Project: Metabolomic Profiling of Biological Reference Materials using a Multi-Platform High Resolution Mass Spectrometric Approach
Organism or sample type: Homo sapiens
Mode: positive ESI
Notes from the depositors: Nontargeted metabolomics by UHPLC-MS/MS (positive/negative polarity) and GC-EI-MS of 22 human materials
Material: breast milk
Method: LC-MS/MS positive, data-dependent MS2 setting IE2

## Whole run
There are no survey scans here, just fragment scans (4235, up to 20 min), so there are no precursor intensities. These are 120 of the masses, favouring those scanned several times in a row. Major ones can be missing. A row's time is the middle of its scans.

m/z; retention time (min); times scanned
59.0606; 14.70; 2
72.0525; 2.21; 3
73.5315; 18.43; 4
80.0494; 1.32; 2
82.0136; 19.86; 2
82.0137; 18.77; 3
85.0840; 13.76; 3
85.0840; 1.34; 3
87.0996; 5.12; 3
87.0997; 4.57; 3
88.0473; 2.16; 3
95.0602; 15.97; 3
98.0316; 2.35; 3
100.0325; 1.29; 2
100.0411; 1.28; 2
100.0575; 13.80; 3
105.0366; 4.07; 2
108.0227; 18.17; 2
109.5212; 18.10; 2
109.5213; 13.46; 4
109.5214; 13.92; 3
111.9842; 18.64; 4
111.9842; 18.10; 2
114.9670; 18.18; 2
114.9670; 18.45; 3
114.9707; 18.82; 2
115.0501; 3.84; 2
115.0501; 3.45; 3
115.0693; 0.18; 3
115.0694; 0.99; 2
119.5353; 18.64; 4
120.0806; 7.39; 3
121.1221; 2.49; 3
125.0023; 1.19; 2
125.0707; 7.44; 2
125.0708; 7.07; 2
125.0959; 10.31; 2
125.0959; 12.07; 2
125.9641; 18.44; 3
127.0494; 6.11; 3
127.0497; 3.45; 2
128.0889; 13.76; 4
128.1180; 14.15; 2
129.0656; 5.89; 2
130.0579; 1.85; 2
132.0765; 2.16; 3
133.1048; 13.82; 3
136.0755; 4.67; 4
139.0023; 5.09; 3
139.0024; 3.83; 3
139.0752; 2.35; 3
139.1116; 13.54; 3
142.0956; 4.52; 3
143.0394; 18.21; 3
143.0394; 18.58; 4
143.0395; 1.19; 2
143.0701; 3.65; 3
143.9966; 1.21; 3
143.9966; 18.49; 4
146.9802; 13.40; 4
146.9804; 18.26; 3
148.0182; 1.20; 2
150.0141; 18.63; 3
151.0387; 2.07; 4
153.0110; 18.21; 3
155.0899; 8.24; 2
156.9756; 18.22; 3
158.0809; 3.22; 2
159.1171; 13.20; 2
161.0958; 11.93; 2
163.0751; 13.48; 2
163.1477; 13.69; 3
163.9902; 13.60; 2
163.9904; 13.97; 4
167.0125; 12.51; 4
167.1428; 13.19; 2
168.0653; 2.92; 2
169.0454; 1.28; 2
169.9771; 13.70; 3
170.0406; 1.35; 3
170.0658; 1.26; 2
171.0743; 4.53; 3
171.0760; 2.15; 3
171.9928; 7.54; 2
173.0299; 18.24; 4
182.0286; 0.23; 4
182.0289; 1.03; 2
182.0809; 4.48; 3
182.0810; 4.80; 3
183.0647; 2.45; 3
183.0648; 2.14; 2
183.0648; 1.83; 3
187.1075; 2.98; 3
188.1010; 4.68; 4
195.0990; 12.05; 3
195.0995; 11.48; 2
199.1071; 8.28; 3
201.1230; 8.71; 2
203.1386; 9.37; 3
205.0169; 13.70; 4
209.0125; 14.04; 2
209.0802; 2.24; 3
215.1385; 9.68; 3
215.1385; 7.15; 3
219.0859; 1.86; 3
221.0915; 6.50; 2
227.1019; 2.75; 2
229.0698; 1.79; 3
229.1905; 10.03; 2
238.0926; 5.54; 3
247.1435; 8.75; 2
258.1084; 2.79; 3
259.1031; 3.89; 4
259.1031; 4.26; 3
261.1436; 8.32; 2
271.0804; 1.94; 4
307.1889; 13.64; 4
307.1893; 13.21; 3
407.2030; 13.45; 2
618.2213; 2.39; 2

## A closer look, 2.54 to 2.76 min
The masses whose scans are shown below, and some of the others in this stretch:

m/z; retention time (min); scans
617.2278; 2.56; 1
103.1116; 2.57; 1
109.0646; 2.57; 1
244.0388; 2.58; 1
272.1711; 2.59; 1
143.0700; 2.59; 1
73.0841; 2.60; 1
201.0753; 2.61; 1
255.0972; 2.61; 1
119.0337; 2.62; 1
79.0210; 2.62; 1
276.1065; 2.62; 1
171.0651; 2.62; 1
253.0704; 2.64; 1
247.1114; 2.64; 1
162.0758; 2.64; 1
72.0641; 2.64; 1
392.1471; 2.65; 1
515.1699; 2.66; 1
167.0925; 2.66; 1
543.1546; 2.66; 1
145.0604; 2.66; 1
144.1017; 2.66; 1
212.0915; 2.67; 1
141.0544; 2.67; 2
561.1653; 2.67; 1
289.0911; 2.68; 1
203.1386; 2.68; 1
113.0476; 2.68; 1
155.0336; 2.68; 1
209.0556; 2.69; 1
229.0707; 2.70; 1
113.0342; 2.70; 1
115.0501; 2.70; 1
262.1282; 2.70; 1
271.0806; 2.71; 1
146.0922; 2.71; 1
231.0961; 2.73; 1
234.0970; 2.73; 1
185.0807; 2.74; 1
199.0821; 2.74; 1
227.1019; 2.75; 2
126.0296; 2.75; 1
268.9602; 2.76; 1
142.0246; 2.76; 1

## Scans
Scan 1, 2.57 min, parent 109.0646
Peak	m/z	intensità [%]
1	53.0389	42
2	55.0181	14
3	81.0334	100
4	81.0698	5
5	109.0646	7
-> Ion formula C7H9O+; adduct and structure open. Estimated probability 0.99.
Peak formulas, by exact mass:
109.0646 precursor
81.0698 C6H9+
81.0334 C5H5O+
55.0181 C3H3O+
53.0389 C4H5+

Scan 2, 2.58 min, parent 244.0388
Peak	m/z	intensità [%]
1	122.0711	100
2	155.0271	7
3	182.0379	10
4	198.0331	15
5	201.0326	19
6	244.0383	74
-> Formula candidates: C8H10N3O4S+, score 0.74. The first would be C8H9N3O4S as [M+H]+. If C8H10N3O4S+: assigned product ions: 201.0326 C7H9N2O3S+, 198.0331 C7H8N3O2S+, 182.0379 C7H8N3OS+, 155.0271 C6H7N2OS+, 122.0711 C6H8N3+. Losses from the precursor: HNCO to 201.0326, CH2O2 to 198.0331.

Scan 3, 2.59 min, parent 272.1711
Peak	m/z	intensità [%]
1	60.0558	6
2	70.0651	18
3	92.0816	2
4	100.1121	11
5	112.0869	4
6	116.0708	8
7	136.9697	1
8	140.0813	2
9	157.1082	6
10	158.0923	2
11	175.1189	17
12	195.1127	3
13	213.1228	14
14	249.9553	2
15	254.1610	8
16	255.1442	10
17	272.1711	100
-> Tentatively Prolylarginine, N=C(N)NCCCC(NC(=O)C1CCCN1)C(=O)O or a related isomer (C11H21N5O3, [M+H]+). Estimated probability 0.68. Class: Carboxylic acids and derivatives.
Peak formulas, by exact mass:
272.1711 precursor
255.1442 C11H19N4O3+
254.1610 C11H20N5O2+
213.1228 C10H17N2O3+
195.1127 C10H15N2O2+
175.1189 C6H15N4O2+
158.0923 C6H12N3O2+
157.1082 C6H13N4O+
140.0813 C6H10N3O+
116.0708 C5H10NO2+
112.0869 C5H10N3+
100.1121 C6H14N+
70.0651 C4H8N+
Ranked candidates for C11H21N5O3 [M+H]+:
Prolylarginine, N=C(N)NCCCC(NC(=O)C1CCCN1)C(=O)O, p=0.50
not listed, p=0.50

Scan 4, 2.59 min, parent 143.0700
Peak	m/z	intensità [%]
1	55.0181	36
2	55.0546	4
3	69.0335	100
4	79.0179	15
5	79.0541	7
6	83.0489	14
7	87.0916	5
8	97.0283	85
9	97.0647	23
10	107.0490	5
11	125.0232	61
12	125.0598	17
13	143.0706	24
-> Ion formula C7H11O3+; adduct and structure open. Estimated probability 0.99.
Peak formulas, by exact mass:
143.0706 precursor
125.0598 C7H9O2+
107.0490 C7H7O+
97.0647 C6H9O+
97.0283 C5H5O2+
83.0489 C5H7O+
79.0541 C6H7+
79.0179 C5H3O+
69.0335 C4H5O+
55.0546 C4H7+
55.0181 C3H3O+

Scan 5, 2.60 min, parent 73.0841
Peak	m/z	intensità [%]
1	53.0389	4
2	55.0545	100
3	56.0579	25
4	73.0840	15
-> Ion formula C4H10N+; adduct and structure open. What was isolated is the M+1 isotope of that ion. Estimated probability 0.98.

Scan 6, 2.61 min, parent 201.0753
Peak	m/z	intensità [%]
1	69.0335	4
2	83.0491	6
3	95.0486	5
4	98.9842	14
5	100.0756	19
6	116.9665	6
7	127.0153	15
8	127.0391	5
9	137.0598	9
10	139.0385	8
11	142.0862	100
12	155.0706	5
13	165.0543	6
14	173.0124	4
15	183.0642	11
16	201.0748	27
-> Ion formula probably C9H13O5+. Some main peaks are unassigned, so the spectrum may be mixed.

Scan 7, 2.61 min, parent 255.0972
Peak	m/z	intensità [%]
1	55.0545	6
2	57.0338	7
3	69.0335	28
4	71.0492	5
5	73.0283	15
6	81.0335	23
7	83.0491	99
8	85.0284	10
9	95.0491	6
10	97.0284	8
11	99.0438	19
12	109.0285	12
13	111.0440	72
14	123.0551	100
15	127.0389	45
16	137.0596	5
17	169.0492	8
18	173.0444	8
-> Tentatively Nicotinamide riboside, NC(=O)c1ccc[n+](C2OC(CO)C(O)C2O)c1 or a related isomer (C11H15N2O5, [M]+). Estimated probability 0.63.
Peak formulas, by exact mass:
173.0444 C7H9O5+
169.0492 C8H9O4+
137.0596 C8H9O2+
127.0389 C6H7O3+
123.0551 C6H7N2O+
111.0440 C6H7O2+
109.0285 C6H5O2+
99.0438 C5H7O2+
97.0284 C5H5O2+
95.0491 C6H7O+
85.0284 C4H5O2+
83.0491 C5H7O+
81.0335 C5H5O+
73.0283 C3H5O2+
71.0492 C4H7O+
69.0335 C4H5O+
57.0338 C3H5O+
55.0545 C4H7+
Ranked candidates for C11H15N2O5 [M]+:
Nicotinamide riboside, NC(=O)c1ccc[n+](C2OC(CO)C(O)C2O)c1, p=0.26
not listed, p=0.74

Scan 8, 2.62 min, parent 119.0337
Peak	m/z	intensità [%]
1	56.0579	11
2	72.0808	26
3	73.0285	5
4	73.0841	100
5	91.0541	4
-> Likely formula C4H6O4 ([M+H]+, ion C4H7O4+). Some main peaks are unassigned, so the spectrum may be mixed.

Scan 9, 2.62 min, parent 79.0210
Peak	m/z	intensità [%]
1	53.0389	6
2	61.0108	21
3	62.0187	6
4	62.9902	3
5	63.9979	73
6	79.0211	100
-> [M+H]+ of C2H6OS, probably Dimethyl sulfoxide, C[S+](C)[O-]. Estimated probability 0.78.
Peak formulas, by exact mass:
79.0211 precursor
62.9902 CH3OS+
61.0108 C2H5S+
Ranked candidates for C2H6OS [M+H]+:
Dimethyl sulfoxide, C[S+](C)[O-], p=0.78
not listed, p=0.22

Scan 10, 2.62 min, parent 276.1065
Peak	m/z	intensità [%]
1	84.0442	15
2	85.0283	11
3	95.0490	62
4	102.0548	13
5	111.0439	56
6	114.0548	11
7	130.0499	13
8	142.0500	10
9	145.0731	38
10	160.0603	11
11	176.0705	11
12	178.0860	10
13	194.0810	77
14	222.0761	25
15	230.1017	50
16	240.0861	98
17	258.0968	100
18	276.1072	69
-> Ion formula probably C11H18NO7+. Estimated probability 0.64. Class: Carboxylic acids and derivatives.
Peak formulas, by exact mass:
276.1072 precursor
258.0968 C11H16NO6+
240.0861 C11H14NO5+
230.1017 C10H16NO5+
222.0761 C11H12NO4+
194.0810 C10H12NO3+
178.0860 C10H12NO2+
176.0705 C10H10NO2+
160.0603 C6H10NO4+
142.0500 C6H8NO3+
130.0499 C5H8NO3+
114.0548 C5H8NO2+
111.0439 C6H7O2+
102.0548 C4H8NO2+
95.0490 C6H7O+
85.0283 C4H5O2+
84.0442 C4H6NO+

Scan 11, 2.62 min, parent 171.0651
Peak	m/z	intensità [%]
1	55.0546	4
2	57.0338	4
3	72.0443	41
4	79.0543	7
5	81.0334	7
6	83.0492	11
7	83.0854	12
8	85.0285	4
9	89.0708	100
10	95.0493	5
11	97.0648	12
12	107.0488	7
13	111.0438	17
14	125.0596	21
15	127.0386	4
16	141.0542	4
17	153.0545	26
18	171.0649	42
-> Ion formula C8H11O4+; adduct and structure open.

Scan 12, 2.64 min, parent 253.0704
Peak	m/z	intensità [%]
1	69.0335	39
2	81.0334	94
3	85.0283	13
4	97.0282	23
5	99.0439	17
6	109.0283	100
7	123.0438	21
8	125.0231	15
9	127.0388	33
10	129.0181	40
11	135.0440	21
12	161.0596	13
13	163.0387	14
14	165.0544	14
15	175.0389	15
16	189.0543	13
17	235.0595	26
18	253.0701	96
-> Ion formula C12H13O6+; adduct and structure open. Estimated probability 0.93.
Peak formulas, by exact mass:
253.0701 precursor
235.0595 C12H11O5+
189.0543 C11H9O3+
175.0389 C10H7O3+
165.0544 C9H9O3+
163.0387 C9H7O3+
161.0596 C10H9O2+
135.0440 C8H7O2+
129.0181 C5H5O4+
127.0388 C6H7O3+
125.0231 C6H5O3+
123.0438 C7H7O2+
109.0283 C6H5O2+
99.0439 C5H7O2+
97.0282 C5H5O2+
85.0283 C4H5O2+
81.0334 C5H5O+
69.0335 C4H5O+

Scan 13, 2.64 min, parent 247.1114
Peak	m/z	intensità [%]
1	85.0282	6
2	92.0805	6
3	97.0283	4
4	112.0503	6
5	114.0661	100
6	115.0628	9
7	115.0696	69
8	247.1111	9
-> Ion formula C9H16N3O5+; adduct and structure open. What was isolated is the M+1 isotope of that ion. Estimated probability 0.90.

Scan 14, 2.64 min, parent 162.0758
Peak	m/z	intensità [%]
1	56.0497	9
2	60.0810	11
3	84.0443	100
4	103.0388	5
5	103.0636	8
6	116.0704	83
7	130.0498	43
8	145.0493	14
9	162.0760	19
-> [M+H]+ of Glutamic acid gamma methyl ester (C6H11NO4); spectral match. COC(=O)CCC(N)C(=O)O.
Peak formulas, by exact mass:
162.0760 precursor
145.0493 C6H9O4+
130.0498 C5H8NO3+
116.0704 C5H10NO2+
103.0388 C4H7O3+
84.0443 C4H6NO+
56.0497 C3H6N+

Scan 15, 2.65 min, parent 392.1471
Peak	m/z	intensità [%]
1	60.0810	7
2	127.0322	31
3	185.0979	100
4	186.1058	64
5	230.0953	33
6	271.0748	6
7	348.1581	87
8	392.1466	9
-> Formula candidates: C15H26N3O7S+, score 0.10. Losses from the precursor: CO2 to 348.1581, C6H10O5 to 230.0953. Small ions: 60.0810 C3H10N+.

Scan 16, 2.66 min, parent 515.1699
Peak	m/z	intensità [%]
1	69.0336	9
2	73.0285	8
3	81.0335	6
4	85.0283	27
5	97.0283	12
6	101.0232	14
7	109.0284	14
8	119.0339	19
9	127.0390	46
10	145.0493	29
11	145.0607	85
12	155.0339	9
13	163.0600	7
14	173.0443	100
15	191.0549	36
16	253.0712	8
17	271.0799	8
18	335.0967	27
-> Small ions: 173.0443 C7H9O5+, 163.0600 C6H11O5+, 155.0339 C7H7O4+, 145.0607 C5H9N2O3+, 145.0493 C6H9O4+, 127.0390 C6H7O3+, 119.0339 C4H7O4+, 109.0284 C6H5O2+, 101.0232 C4H5O3+, 97.0283 C5H5O2+, 85.0283 C4H5O2+, 81.0335 C5H5O+, 73.0285 C3H5O2+, 69.0336 C4H5O+.

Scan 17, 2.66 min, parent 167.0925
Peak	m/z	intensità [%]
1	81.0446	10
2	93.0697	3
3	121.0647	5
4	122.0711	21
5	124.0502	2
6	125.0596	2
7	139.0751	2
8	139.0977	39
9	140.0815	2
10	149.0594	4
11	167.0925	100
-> Tentatively 4-amino-5-formamidomethyl-2-methylpyrimidine, Cc1ncc(CNC=O)c(N)n1 (C7H10N4O, [M+H]+). Estimated probability 0.61.
Peak formulas, by exact mass:
167.0925 precursor
140.0815 C6H10N3O+
139.0977 C6H11N4+
124.0502 C5H6N3O+
122.0711 C6H8N3+
81.0446 C4H5N2+
Ranked candidates for C7H10N4O [M+H]+:
4-amino-5-formamidomethyl-2-methylpyrimidine, Cc1ncc(CNC=O)c(N)n1, p=0.61
not listed, p=0.39

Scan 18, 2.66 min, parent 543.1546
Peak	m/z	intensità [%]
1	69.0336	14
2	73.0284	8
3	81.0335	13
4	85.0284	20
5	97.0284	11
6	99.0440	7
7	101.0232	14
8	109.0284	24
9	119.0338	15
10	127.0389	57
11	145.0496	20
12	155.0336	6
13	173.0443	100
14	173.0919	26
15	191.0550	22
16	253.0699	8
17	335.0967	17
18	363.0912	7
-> Ion formula probably C20H31O17+. Estimated probability 0.83.
Peak formulas, by exact mass:
363.0912 C14H19O11+
335.0967 C13H19O10+
253.0699 C12H13O6+
191.0550 C7H11O6+
173.0443 C7H9O5+
155.0336 C7H7O4+
145.0496 C6H9O4+
127.0389 C6H7O3+
119.0338 C4H7O4+
109.0284 C6H5O2+
101.0232 C4H5O3+
99.0440 C5H7O2+
97.0284 C5H5O2+
85.0284 C4H5O2+
81.0335 C5H5O+
73.0284 C3H5O2+
69.0336 C4H5O+

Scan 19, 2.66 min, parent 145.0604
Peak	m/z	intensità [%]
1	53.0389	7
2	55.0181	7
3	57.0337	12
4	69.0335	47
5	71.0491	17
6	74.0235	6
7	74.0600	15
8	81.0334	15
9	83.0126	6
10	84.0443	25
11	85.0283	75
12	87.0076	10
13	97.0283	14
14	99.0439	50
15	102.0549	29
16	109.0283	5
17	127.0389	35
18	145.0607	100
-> Likely formula C5H8N2O3 ([M+H]+, ion C5H9N2O3+). Estimated probability 0.96.
Peak formulas, by exact mass:
145.0607 precursor
102.0549 C4H8NO2+
87.0076 C3H3O3+
85.0283 C4H5O2+
84.0443 C4H6NO+
83.0126 C4H3O2+
74.0600 C3H8NO+
74.0235 C2H4NO2+
71.0491 C4H7O+
69.0335 C4H5O+
57.0337 C3H5O+
55.0181 C3H3O+
53.0389 C4H5+

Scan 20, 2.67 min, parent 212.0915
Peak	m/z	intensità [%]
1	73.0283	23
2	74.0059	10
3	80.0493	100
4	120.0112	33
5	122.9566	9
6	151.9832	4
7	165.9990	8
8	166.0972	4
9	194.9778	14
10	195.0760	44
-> Tentatively 2-(hydroxymethyl)-5-pyridin-1-ium-1-yloxolane-3,4-diol, OCC1OC([n+]2ccccc2)C(O)C1O (C10H14NO4, [M]+). Estimated probability 0.52.
Peak formulas, by exact mass:
80.0493 C5H6N+
73.0283 C3H5O2+
Ranked candidates for C10H14NO4 [M]+:
2-(hydroxymethyl)-5-pyridin-1-ium-1-yloxolane-3,4-diol, OCC1OC([n+]2ccccc2)C(O)C1O, p=0.52
2-pyridin-1-ium-1-yloxane-3,4,5-triol, OC1COC([n+]2ccccc2)C(O)C1O, p=0.06
not listed, p=0.42

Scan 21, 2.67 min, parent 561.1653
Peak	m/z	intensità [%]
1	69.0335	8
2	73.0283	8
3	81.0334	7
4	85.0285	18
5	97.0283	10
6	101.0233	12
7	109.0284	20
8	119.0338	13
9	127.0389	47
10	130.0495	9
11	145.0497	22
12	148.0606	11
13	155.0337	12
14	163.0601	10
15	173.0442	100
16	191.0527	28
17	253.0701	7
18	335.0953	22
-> Ion formula probably C20H33O18+. Estimated probability 0.66.
Peak formulas, by exact mass:
253.0701 C12H13O6+
173.0442 C7H9O5+
163.0601 C6H11O5+
155.0337 C7H7O4+
145.0497 C6H9O4+
127.0389 C6H7O3+
119.0338 C4H7O4+
109.0284 C6H5O2+
101.0233 C4H5O3+
97.0283 C5H5O2+
85.0285 C4H5O2+
81.0334 C5H5O+
73.0283 C3H5O2+
69.0335 C4H5O+

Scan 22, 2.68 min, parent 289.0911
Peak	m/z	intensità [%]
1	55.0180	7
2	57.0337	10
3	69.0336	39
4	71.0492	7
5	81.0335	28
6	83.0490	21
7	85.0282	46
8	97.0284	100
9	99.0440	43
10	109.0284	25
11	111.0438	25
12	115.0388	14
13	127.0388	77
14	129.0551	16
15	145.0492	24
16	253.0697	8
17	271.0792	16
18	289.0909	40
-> Ion formula C12H17O8+; adduct and structure open. Estimated probability 1.00.
Peak formulas, by exact mass:
289.0909 precursor
253.0697 C12H13O6+
145.0492 C6H9O4+
129.0551 C6H9O3+
127.0388 C6H7O3+
115.0388 C5H7O3+
111.0438 C6H7O2+
109.0284 C6H5O2+
99.0440 C5H7O2+
97.0284 C5H5O2+
85.0282 C4H5O2+
83.0490 C5H7O+
81.0335 C5H5O+
71.0492 C4H7O+
69.0336 C4H5O+
57.0337 C3H5O+
55.0180 C3H3O+

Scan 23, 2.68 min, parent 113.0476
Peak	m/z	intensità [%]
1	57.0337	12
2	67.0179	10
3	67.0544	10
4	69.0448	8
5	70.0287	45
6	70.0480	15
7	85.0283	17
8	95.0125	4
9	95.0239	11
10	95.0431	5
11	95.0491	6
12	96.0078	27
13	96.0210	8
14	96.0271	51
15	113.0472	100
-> Losses from the precursor: NH3 to 96.0210. Small ions: 85.0283 C4H5O2+, 70.0287 C3H4NO+, 69.0448 C3H5N2+, 67.0544 C5H7+, 67.0179 C4H3O+, 57.0337 C3H5O+.

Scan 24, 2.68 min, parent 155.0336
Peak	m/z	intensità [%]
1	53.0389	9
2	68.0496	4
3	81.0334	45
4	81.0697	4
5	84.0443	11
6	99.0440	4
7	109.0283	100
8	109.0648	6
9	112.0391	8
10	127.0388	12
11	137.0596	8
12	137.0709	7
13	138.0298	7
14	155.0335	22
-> Likely formula C7H6O4 ([M+H]+, ion C7H7O4+). Estimated probability 0.94.
Peak formulas, by exact mass:
155.0335 precursor
127.0388 C6H7O3+
109.0283 C6H5O2+
99.0440 C5H7O2+
81.0334 C5H5O+
53.0389 C4H5+

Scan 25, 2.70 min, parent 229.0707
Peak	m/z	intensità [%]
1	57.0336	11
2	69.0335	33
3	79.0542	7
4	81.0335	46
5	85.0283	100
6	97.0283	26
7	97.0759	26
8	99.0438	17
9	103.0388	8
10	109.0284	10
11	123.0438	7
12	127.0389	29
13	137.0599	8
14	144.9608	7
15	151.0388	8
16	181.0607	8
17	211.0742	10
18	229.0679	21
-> Ion formula C10H13O6+; adduct and structure open. Estimated probability 1.00.
Peak formulas, by exact mass:
229.0679 precursor
151.0388 C8H7O3+
137.0599 C8H9O2+
127.0389 C6H7O3+
123.0438 C7H7O2+
109.0284 C6H5O2+
103.0388 C4H7O3+
99.0438 C5H7O2+
97.0283 C5H5O2+
85.0283 C4H5O2+
81.0335 C5H5O+
79.0542 C6H7+
69.0335 C4H5O+
57.0336 C3H5O+

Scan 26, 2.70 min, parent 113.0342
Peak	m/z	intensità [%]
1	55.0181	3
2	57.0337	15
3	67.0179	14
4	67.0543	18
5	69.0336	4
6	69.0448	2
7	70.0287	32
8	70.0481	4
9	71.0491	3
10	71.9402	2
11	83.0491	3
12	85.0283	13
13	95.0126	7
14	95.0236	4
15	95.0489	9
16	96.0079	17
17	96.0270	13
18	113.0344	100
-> [M+H]+ of C4H4N2O2, probably Uracil, O=c1cc[nH]c(=O)[nH]1.

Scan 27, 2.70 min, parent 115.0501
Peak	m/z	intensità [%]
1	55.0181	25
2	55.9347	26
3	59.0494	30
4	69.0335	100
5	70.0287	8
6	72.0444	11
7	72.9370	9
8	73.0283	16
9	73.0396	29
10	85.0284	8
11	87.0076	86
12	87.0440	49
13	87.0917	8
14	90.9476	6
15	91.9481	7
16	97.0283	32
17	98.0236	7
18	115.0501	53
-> Likely formula C4H6N2O2 ([M+H]+, ion C4H7N2O2+).

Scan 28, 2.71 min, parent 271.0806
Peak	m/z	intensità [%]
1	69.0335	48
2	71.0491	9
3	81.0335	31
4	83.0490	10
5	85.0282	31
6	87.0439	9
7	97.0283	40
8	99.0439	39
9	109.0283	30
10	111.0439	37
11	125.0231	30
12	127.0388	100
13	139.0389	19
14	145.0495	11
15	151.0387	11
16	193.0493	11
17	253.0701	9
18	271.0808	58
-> Ion formula C12H15O7+; adduct and structure open. Estimated probability 0.99.
Peak formulas, by exact mass:
271.0808 precursor
253.0701 C12H13O6+
193.0493 C10H9O4+
151.0387 C8H7O3+
145.0495 C6H9O4+
139.0389 C7H7O3+
127.0388 C6H7O3+
125.0231 C6H5O3+
111.0439 C6H7O2+
109.0283 C6H5O2+
99.0439 C5H7O2+
97.0283 C5H5O2+
87.0439 C4H7O2+
85.0282 C4H5O2+
83.0490 C5H7O+
81.0335 C5H5O+
71.0491 C4H7O+
69.0335 C4H5O+

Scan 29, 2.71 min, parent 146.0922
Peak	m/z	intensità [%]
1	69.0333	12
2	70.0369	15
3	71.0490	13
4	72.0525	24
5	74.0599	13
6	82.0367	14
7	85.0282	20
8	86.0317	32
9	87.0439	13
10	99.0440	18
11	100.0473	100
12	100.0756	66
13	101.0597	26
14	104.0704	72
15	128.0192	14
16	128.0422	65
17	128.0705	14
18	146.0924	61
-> Likely formula C5H11N3O2 ([M+H]+, ion C5H12N3O2+).

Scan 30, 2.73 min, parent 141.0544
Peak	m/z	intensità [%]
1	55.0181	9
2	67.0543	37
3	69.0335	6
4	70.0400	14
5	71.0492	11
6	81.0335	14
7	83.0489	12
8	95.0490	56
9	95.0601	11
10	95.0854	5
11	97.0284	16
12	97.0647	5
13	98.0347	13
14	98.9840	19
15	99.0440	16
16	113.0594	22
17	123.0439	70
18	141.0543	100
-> Ion formula C7H9O3+; adduct and structure open. Estimated probability 0.99.
Peak formulas, by exact mass:
141.0543 precursor
123.0439 C7H7O2+
113.0594 C6H9O2+
99.0440 C5H7O2+
97.0647 C6H9O+
97.0284 C5H5O2+
95.0490 C6H7O+
83.0489 C5H7O+
81.0335 C5H5O+
71.0492 C4H7O+
69.0335 C4H5O+
67.0543 C5H7+
55.0181 C3H3O+

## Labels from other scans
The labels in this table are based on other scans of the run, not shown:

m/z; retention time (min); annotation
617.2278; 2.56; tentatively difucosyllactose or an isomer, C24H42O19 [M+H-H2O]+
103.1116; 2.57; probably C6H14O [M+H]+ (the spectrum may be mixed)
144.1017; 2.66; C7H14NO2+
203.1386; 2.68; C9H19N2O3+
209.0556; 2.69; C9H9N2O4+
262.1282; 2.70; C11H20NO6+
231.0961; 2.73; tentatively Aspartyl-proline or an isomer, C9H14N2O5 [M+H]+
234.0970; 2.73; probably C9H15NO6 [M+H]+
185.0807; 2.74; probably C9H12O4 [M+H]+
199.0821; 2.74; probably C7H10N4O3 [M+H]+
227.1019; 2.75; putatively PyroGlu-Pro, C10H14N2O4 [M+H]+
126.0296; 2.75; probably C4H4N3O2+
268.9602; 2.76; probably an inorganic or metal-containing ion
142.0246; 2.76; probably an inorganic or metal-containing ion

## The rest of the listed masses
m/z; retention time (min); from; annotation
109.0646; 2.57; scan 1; C7H9O+
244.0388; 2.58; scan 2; not assigned
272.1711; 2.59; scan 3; tentatively Prolylarginine or an isomer, C11H21N5O3 [M+H]+
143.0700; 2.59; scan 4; C7H11O3+
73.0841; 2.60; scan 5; perhaps an isotope peak of C4H10N+
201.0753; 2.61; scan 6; tentatively C9H13O5+ (the spectrum may be mixed)
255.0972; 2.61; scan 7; tentatively Nicotinamide riboside or an isomer, C11H15N2O5 [M]+
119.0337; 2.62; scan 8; probably C4H6O4 [M+H]+ (the spectrum may be mixed)
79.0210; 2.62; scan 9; likely Dimethyl sulfoxide, C2H6OS [M+H]+, usually a lab contaminant
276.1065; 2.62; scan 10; tentatively C11H18NO7+
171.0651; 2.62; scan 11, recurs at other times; probably C8H11O4+ (perhaps background, or a peak's tail)
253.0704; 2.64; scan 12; C12H13O6+
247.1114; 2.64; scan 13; perhaps an isotope peak of C9H16N3O5+
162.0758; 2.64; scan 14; putatively Glutamic acid gamma methyl ester, C6H11NO4 [M+H]+
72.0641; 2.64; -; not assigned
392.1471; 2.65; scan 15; not assigned
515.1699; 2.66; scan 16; not assigned
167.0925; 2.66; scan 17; tentatively 4-amino-5-formamidomethyl-2-methylpyrimidine, C7H10N4O [M+H]+
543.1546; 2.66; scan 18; tentatively C20H31O17+
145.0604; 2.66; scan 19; probably C5H8N2O3 [M+H]+
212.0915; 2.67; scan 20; tentatively 2-(hydroxymethyl)-5-pyridin-1-ium-1-yloxolane-3,4-diol, C10H14NO4 [M]+
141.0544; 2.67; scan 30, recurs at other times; C7H9O3+ (perhaps background, or a peak's tail)
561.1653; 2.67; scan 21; tentatively C20H33O18+
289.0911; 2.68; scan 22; C12H17O8+
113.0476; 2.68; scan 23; not assigned
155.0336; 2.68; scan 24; probably C7H6O4 [M+H]+
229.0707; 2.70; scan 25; C10H13O6+
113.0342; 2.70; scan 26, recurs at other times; likely Uracil, C4H4N2O2 [M+H]+ (perhaps background, or a peak's tail)
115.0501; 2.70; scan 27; probably C4H6N2O2 [M+H]+
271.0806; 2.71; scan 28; C12H15O7+
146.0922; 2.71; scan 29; probably C5H11N3O2 [M+H]+